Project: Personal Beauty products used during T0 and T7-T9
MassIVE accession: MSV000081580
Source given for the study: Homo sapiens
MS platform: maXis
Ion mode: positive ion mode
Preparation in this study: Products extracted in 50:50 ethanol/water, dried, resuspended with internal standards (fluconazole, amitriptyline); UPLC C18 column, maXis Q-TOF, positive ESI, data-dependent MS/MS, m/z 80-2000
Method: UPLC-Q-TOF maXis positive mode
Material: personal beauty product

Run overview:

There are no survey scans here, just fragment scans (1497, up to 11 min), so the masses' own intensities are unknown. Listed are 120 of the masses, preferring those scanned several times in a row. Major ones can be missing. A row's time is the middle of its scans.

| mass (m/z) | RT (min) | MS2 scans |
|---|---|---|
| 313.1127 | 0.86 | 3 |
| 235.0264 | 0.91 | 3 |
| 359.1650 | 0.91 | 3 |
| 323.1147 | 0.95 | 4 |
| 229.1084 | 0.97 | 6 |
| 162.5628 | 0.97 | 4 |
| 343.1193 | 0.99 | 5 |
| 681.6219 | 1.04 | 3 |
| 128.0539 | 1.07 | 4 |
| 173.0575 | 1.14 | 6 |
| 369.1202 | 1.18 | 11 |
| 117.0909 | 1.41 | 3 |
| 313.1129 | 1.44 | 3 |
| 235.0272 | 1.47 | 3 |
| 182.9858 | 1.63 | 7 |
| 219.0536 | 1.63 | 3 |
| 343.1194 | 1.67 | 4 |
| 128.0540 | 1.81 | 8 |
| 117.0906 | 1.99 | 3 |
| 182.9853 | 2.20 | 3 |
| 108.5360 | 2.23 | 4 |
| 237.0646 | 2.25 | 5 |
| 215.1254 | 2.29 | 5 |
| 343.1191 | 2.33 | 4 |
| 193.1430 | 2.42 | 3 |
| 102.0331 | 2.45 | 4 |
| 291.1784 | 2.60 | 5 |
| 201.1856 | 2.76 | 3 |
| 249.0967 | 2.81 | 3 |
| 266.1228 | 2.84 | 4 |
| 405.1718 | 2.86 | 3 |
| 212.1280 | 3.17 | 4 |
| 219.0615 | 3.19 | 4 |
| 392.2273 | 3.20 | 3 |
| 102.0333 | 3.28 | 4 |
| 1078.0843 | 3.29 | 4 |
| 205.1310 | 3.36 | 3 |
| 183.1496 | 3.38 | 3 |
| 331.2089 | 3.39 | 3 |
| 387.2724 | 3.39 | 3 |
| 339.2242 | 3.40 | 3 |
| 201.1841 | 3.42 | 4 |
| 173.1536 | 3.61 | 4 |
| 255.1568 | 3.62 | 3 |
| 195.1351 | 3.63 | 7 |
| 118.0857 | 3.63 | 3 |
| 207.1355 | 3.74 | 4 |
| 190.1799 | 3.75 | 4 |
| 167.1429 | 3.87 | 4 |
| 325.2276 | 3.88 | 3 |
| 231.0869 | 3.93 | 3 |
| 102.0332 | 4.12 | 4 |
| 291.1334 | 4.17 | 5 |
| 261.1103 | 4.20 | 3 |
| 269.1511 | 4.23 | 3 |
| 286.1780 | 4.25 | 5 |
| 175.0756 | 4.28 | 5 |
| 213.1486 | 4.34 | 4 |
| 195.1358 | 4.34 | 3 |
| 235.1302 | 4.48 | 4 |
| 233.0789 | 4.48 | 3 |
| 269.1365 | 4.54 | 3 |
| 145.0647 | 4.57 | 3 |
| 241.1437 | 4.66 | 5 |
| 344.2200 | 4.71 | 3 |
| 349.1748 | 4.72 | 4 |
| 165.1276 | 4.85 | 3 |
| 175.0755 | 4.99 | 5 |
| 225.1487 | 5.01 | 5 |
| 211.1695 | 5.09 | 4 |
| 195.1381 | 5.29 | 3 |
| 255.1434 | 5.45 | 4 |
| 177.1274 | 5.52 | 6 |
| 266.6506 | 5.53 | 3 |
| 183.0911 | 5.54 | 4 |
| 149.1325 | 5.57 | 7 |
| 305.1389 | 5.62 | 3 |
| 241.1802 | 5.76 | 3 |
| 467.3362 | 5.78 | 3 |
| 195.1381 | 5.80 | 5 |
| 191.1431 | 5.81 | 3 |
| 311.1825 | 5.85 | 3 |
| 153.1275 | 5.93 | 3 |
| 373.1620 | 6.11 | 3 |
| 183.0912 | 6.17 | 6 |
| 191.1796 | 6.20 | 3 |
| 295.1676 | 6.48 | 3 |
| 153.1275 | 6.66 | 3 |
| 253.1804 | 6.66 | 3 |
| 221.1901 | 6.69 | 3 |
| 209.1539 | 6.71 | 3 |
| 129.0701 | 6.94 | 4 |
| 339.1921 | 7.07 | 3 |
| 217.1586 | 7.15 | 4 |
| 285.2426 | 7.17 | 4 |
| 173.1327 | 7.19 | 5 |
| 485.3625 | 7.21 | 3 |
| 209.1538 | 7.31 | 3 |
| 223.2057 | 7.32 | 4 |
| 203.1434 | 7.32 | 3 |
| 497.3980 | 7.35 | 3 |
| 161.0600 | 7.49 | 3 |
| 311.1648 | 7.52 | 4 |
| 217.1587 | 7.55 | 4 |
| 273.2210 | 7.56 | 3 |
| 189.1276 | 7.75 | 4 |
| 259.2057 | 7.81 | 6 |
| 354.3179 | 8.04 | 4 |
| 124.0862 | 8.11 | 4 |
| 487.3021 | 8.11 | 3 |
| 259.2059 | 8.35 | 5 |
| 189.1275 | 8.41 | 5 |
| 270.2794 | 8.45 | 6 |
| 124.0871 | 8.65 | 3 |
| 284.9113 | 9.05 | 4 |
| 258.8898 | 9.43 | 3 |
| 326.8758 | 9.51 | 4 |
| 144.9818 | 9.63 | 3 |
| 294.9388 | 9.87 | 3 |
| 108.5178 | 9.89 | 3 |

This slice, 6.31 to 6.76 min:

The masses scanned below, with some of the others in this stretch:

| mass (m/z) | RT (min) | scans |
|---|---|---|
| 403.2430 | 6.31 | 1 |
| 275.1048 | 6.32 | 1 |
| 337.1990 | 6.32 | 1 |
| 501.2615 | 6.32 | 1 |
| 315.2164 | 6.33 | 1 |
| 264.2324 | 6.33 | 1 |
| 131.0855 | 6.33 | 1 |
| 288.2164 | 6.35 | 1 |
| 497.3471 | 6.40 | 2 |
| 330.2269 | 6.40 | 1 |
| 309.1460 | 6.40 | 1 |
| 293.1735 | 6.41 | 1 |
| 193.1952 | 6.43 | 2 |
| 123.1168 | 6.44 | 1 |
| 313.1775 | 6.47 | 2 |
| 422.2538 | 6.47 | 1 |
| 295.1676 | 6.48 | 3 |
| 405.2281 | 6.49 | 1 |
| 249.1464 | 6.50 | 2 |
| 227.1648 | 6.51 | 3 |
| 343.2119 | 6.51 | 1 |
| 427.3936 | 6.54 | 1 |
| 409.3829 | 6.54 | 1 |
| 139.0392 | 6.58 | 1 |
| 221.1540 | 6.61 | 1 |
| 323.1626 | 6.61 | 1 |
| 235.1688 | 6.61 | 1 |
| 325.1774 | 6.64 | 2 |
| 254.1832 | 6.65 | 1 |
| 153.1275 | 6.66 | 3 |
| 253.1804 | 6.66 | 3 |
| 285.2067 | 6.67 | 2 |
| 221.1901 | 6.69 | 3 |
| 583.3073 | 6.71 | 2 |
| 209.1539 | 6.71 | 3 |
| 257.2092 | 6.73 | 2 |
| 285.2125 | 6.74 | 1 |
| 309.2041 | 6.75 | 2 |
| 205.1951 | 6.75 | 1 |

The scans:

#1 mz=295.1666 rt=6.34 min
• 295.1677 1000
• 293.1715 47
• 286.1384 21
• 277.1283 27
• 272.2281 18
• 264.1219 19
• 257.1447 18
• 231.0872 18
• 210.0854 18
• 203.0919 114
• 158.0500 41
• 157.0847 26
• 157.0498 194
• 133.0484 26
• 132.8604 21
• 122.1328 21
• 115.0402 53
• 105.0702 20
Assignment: The ion is C18H24NaO2+. Another ion of the same compound would help confirm this.

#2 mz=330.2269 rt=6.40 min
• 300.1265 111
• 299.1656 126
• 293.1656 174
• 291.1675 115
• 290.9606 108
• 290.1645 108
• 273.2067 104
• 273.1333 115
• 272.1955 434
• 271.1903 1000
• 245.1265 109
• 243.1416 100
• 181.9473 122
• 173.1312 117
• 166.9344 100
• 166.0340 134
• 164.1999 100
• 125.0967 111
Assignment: Formula candidates: C17H32NO5+, score 0.20. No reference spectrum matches.

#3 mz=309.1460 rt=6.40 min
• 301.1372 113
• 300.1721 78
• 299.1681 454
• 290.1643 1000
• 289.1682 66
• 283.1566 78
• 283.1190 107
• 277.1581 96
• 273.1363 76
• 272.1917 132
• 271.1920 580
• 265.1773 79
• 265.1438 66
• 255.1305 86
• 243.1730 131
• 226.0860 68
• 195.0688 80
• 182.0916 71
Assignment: Best ion formula, uncertain: C15H26KO4+. Another ion of the same compound would help confirm this. Some main peaks are unassigned, so the spectrum may be mixed.

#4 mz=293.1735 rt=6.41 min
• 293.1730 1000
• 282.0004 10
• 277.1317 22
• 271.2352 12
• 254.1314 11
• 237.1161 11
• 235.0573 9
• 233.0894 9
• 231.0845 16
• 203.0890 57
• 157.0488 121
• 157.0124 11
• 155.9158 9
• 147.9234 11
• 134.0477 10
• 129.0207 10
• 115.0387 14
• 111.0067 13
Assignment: Best ion formula, uncertain: C15H26NaO4+. Another ion of the same compound would help confirm this. (p = 0.78).
Assigned peaks:
  111.0067 C5H3O3+
  115.0387 C5H7O3+
  157.0488 C7H9O4+
  293.1730 C15H26NaO4+ precursor

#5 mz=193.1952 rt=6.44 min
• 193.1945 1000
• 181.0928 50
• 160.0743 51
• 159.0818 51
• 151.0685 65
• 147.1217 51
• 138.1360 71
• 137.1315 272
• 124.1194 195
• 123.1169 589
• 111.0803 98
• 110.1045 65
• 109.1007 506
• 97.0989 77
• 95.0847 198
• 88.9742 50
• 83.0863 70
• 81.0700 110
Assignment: The ion is C14H25+. (p = 0.98).
Assigned peaks:
  81.0700 C6H9+
  83.0863 C6H11+
  95.0847 C7H11+ (C7H14 lost)
  109.1007 C8H13+ (C6H12 lost)
  123.1169 C9H15+ (C5H10 lost)
  137.1315 C10H17+ (C4H8 lost)
  193.1945 C14H25+ precursor

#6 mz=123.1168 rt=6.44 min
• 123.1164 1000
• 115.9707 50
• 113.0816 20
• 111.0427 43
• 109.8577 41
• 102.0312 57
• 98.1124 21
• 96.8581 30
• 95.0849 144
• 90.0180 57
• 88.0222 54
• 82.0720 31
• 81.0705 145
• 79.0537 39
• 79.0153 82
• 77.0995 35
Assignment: Best ion formula, uncertain: C9H15+.

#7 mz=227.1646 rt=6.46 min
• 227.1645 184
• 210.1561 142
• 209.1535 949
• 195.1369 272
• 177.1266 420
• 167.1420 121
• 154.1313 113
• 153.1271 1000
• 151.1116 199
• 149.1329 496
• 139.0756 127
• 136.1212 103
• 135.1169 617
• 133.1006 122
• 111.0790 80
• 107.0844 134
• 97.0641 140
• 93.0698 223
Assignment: The ion is C13H23O3+. (p = 1.00).
Assigned peaks:
  93.0698 C7H9+
  97.0641 C6H9O+
  107.0844 C8H11+
  111.0790 C7H11O+
  133.1006 C10H13+
  135.1169 C10H15+ (C3H8O3 lost)
  139.0756 C8H11O2+ (C5H12O lost)
  149.1329 C11H17+ (C2H6O3 lost)
  151.1116 C10H15O+ (C3H8O2 lost)
  153.1271 C10H17O+ (C3H6O2 lost)
  167.1420 C11H19O+ (C2H4O2 lost)
  177.1266 C12H17O+
  195.1369 C12H19O2+ (CH4O lost)
  209.1535 C13H21O2+ (H2O lost)
  227.1645 C13H23O3+ precursor

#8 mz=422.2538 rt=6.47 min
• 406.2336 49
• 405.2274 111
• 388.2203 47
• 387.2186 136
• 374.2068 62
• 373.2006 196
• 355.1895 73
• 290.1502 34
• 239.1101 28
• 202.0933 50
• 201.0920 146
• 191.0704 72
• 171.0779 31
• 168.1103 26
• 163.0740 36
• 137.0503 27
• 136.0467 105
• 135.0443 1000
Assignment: Best ion formula, uncertain: C23H36NO6+. (p = 0.80).
Assigned peaks:
  135.0443 C8H7O2+
  191.0704 C11H11O3+
  201.0920 C13H13O2+
  355.1895 C22H27O4+
  373.2006 C22H29O5+
  387.2186 C23H31O5+ (H2O + NH3 lost)
  405.2274 C23H33O6+ (NH3 lost)

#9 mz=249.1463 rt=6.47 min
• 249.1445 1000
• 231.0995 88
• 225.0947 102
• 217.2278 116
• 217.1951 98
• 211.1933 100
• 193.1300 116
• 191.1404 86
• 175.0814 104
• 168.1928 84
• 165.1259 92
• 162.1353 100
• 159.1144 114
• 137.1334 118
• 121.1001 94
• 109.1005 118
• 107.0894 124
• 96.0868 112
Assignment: The ion is C13H22NaO3+. Another ion of the same compound would help confirm this.

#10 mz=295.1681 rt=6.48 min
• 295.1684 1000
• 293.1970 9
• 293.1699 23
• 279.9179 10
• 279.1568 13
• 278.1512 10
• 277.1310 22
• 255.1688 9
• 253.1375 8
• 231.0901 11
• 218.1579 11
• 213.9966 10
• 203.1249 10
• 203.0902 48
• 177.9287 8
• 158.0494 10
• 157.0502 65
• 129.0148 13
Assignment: The ion is C18H24NaO2+. Another ion of the same compound would help confirm this.

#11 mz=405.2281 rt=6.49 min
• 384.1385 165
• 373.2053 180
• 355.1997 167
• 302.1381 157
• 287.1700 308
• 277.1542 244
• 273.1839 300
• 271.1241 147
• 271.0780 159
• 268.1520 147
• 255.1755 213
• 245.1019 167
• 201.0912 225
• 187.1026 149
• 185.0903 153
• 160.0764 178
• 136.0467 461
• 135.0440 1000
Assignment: Best ion formula, uncertain: C23H33O6+. Another ion of the same compound would help confirm this. Some main peaks are unassigned, so the spectrum may be mixed.

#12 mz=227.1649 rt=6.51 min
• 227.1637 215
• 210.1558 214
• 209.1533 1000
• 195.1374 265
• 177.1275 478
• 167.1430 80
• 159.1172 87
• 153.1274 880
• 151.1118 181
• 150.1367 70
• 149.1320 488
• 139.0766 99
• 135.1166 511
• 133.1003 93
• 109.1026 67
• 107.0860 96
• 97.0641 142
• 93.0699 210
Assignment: The ion is C13H23O3+. (p = 1.00).
Assigned peaks:
  93.0699 C7H9+
  97.0641 C6H9O+
  107.0860 C8H11+
  133.1003 C10H13+
  135.1166 C10H15+ (C3H8O3 lost)
  139.0766 C8H11O2+ (C5H12O lost)
  149.1320 C11H17+ (C2H6O3 lost)
  151.1118 C10H15O+ (C3H8O2 lost)
  153.1274 C10H17O+ (C3H6O2 lost)
  159.1172 C12H15+
  167.1430 C11H19O+ (C2H4O2 lost)
  177.1275 C12H17O+
  195.1374 C12H19O2+ (CH4O lost)
  209.1533 C13H21O2+ (H2O lost)
  227.1637 C13H23O3+ precursor

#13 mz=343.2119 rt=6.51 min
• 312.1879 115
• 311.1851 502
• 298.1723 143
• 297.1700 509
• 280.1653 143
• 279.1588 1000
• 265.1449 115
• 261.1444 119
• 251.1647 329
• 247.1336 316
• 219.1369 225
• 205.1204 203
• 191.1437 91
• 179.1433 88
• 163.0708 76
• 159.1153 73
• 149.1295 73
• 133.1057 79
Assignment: Best ion formula, uncertain: C18H31O6+. (p = 0.72).
Assigned peaks:
  159.1153 C12H15+
  179.1433 C12H19O+
  191.1437 C13H19O+
  247.1336 C15H19O3+
  251.1647 C15H23O3+ (C3H8O3 lost)
  265.1449 C15H21O4+
  279.1588 C16H23O4+
  297.1700 C16H25O5+ (C2H6O lost)
  311.1851 C17H27O5+ (CH4O lost)

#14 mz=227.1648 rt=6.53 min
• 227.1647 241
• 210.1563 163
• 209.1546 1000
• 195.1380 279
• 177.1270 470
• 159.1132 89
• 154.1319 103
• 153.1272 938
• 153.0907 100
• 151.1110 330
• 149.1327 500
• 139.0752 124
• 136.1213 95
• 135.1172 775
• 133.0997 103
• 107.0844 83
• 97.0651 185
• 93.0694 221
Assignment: The ion is C13H23O3+. (p = 1.00).
Assigned peaks:
  93.0694 C7H9+
  97.0651 C6H9O+
  107.0844 C8H11+
  133.0997 C10H13+
  135.1172 C10H15+ (C3H8O3 lost)
  139.0752 C8H11O2+ (C5H12O lost)
  149.1327 C11H17+ (C2H6O3 lost)
  151.1110 C10H15O+ (C3H8O2 lost)
  153.0907 C9H13O2+ (C4H10O lost)
  153.1272 C10H17O+ (C3H6O2 lost)
  177.1270 C12H17O+
  195.1380 C12H19O2+ (CH4O lost)
  209.1546 C13H21O2+ (H2O lost)
  227.1647 C13H23O3+ precursor

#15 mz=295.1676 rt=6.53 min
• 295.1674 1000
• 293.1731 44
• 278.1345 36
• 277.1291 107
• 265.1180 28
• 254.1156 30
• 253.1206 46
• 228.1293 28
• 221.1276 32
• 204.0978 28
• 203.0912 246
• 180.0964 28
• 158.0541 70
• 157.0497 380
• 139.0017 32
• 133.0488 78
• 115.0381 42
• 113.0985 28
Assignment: The ion is C18H24NaO2+. Another ion of the same compound would help confirm this.

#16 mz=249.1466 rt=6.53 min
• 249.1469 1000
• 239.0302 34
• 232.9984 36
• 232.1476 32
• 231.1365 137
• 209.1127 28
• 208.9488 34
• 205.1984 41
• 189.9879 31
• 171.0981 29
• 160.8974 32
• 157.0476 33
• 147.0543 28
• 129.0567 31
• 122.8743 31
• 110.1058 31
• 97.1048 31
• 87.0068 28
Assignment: The ion is C13H22NaO3+. Another ion of the same compound would help confirm this.

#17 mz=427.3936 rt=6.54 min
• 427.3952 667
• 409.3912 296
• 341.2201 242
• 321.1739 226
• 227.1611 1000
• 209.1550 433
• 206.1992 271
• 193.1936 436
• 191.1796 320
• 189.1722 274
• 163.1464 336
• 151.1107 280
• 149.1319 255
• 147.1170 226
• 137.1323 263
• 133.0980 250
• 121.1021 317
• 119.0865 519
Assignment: Best ion formula, uncertain: C30H51O+. Some main peaks are unassigned, so the spectrum may be mixed.

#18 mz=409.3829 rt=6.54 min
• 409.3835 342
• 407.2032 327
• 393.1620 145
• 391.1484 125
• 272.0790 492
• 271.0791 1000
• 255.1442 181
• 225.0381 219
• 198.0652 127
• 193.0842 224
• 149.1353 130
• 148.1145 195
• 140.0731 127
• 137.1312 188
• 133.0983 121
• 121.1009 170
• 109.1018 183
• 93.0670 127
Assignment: Best ion formula, uncertain: C30H49+. Another ion of the same compound would help confirm this. Some main peaks are unassigned, so the spectrum may be mixed.

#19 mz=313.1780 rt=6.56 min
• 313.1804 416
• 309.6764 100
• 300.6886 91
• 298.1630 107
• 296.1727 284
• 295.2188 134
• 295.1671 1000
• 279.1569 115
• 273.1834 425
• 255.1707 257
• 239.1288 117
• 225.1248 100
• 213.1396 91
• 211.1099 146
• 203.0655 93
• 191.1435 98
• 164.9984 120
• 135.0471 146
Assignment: Best ion formula, uncertain: C20H25O3+. This spectrum alone may not be enough to confirm it. (p = 0.53).
Assigned peaks:
  191.1435 C13H19O+
  211.1099 C15H15O+
  295.1671 C20H23O2+ (H2O lost)
  313.1804 C20H25O3+ precursor

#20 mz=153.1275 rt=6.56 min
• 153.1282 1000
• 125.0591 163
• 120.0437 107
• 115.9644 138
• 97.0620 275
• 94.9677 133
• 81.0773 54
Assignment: The ion is C10H17O+. A better scan would help confirm this.

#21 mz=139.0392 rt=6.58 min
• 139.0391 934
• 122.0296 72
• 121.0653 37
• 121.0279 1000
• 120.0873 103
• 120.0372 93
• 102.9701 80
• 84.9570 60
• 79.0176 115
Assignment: C7H7O3+; most likely C7H6O3 as [M+H]+. No structure assigned. (p = 0.95).
Chance of each structure for C7H6O3 [M+H]+:
  Salicylic acid, O=C(O)c1ccccc1O 0.22
  4-hydroxy-4,5-dihydrocyclopenta[b]furan-6-one, O=C1CC(O)c2ccoc21 0.04
  4-Hydroxybenzoic acid, O=C(O)c1ccc(O)cc1 0.03
  none of these 0.71
Assigned peaks:
  79.0176 C5H3O+ (C2H4O2 lost)
  121.0279 C7H5O2+ (H2O lost)
  139.0391 C7H7O3+ precursor

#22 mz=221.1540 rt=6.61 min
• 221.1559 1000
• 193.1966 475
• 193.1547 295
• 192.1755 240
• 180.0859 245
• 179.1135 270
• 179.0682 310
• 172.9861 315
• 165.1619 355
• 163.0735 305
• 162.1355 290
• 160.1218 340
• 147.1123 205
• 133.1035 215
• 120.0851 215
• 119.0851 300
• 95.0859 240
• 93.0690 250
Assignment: By mass alone: 95.0859 C7H11+. Formula: undetermined. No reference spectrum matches.

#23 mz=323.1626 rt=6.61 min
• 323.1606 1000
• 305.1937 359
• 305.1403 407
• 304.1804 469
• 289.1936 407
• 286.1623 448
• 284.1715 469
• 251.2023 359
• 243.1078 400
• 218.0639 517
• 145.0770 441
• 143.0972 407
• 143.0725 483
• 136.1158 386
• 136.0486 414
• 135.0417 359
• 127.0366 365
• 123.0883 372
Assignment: Best ion formula, uncertain: C16H28KO4+. Another ion of the same compound would help confirm this. Some main peaks are unassigned, so the spectrum may be mixed.

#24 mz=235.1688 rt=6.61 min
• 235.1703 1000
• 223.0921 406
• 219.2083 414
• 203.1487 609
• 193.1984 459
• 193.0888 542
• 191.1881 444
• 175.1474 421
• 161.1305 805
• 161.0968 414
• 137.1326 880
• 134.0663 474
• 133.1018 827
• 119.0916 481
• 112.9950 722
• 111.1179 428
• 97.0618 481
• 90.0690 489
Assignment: Best ion formula, uncertain: C15H23O2+. Some main peaks are unassigned, so the spectrum may be mixed.

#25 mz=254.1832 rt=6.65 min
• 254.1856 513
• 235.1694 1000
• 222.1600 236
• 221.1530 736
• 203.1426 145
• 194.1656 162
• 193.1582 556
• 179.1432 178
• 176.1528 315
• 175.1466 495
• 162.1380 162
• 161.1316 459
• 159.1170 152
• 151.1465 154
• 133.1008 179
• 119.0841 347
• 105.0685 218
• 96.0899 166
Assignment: The ion is C15H25O3+. What was isolated is the M+1 isotope of that ion. (p = 0.93)

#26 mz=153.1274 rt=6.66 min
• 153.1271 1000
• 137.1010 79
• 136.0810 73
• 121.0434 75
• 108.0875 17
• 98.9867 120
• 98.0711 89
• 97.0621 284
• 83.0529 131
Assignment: Best ion formula, uncertain: C10H17O+.

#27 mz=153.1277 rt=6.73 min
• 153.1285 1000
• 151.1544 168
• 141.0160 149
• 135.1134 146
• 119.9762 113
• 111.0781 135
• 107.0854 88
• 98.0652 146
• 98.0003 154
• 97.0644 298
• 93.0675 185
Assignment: The ion is C10H17O+. Possibly formed in the source.

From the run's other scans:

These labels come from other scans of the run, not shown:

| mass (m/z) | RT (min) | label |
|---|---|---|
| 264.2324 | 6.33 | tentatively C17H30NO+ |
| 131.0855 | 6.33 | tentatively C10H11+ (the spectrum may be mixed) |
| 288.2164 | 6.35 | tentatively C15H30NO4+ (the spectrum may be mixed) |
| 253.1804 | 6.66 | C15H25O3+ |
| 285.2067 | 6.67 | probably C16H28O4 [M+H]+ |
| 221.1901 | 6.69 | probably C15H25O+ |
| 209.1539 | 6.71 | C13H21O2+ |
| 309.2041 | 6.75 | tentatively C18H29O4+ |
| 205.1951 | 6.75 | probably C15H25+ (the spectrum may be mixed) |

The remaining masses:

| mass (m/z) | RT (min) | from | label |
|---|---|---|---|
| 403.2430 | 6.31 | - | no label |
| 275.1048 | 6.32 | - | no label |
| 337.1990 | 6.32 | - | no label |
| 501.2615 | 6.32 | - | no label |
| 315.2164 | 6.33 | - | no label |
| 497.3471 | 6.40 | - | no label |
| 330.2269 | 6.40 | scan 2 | no label |
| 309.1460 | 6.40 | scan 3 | tentatively C15H26KO4+ (the spectrum may be mixed) |
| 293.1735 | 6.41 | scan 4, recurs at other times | tentatively C15H26NaO4+ (perhaps background, or a peak's tail) |
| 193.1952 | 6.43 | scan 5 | C14H25+ |
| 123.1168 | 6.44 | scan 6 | tentatively C9H15+ |
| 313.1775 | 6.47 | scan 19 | tentatively C20H25O3+ |
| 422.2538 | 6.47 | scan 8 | tentatively C23H36NO6+ |
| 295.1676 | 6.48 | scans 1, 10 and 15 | probably C18H24NaO2+ |
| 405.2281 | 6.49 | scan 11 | tentatively C23H33O6+ (the spectrum may be mixed) |
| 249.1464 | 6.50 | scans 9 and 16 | probably C13H22NaO3+ |
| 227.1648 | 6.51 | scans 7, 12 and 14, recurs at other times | C13H23O3+ (perhaps background, or a peak's tail) |
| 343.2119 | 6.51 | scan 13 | tentatively C18H31O6+ |
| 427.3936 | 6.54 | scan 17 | tentatively C30H51O+ (the spectrum may be mixed) |
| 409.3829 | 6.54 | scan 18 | tentatively C30H49+ (the spectrum may be mixed) |
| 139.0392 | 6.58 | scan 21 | probably C7H6O3 [M+H]+ |
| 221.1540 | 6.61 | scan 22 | no label |
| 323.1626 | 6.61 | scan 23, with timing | probably [M+K]+ of the molecule that gives 285.2067 (C16H28O4) |
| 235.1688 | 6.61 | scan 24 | tentatively C15H23O2+ (the spectrum may be mixed) |
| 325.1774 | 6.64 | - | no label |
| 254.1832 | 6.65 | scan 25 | perhaps an isotope peak of C15H25O3+ |
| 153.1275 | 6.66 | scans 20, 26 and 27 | probably C10H17O+ |
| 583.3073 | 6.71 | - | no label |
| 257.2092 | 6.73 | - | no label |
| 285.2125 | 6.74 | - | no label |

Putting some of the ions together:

- At 6.67 min, 2 masses probably come from one molecule, C16H28O4: 285.2067 [M+H]+ and 323.1626 [M+K]+.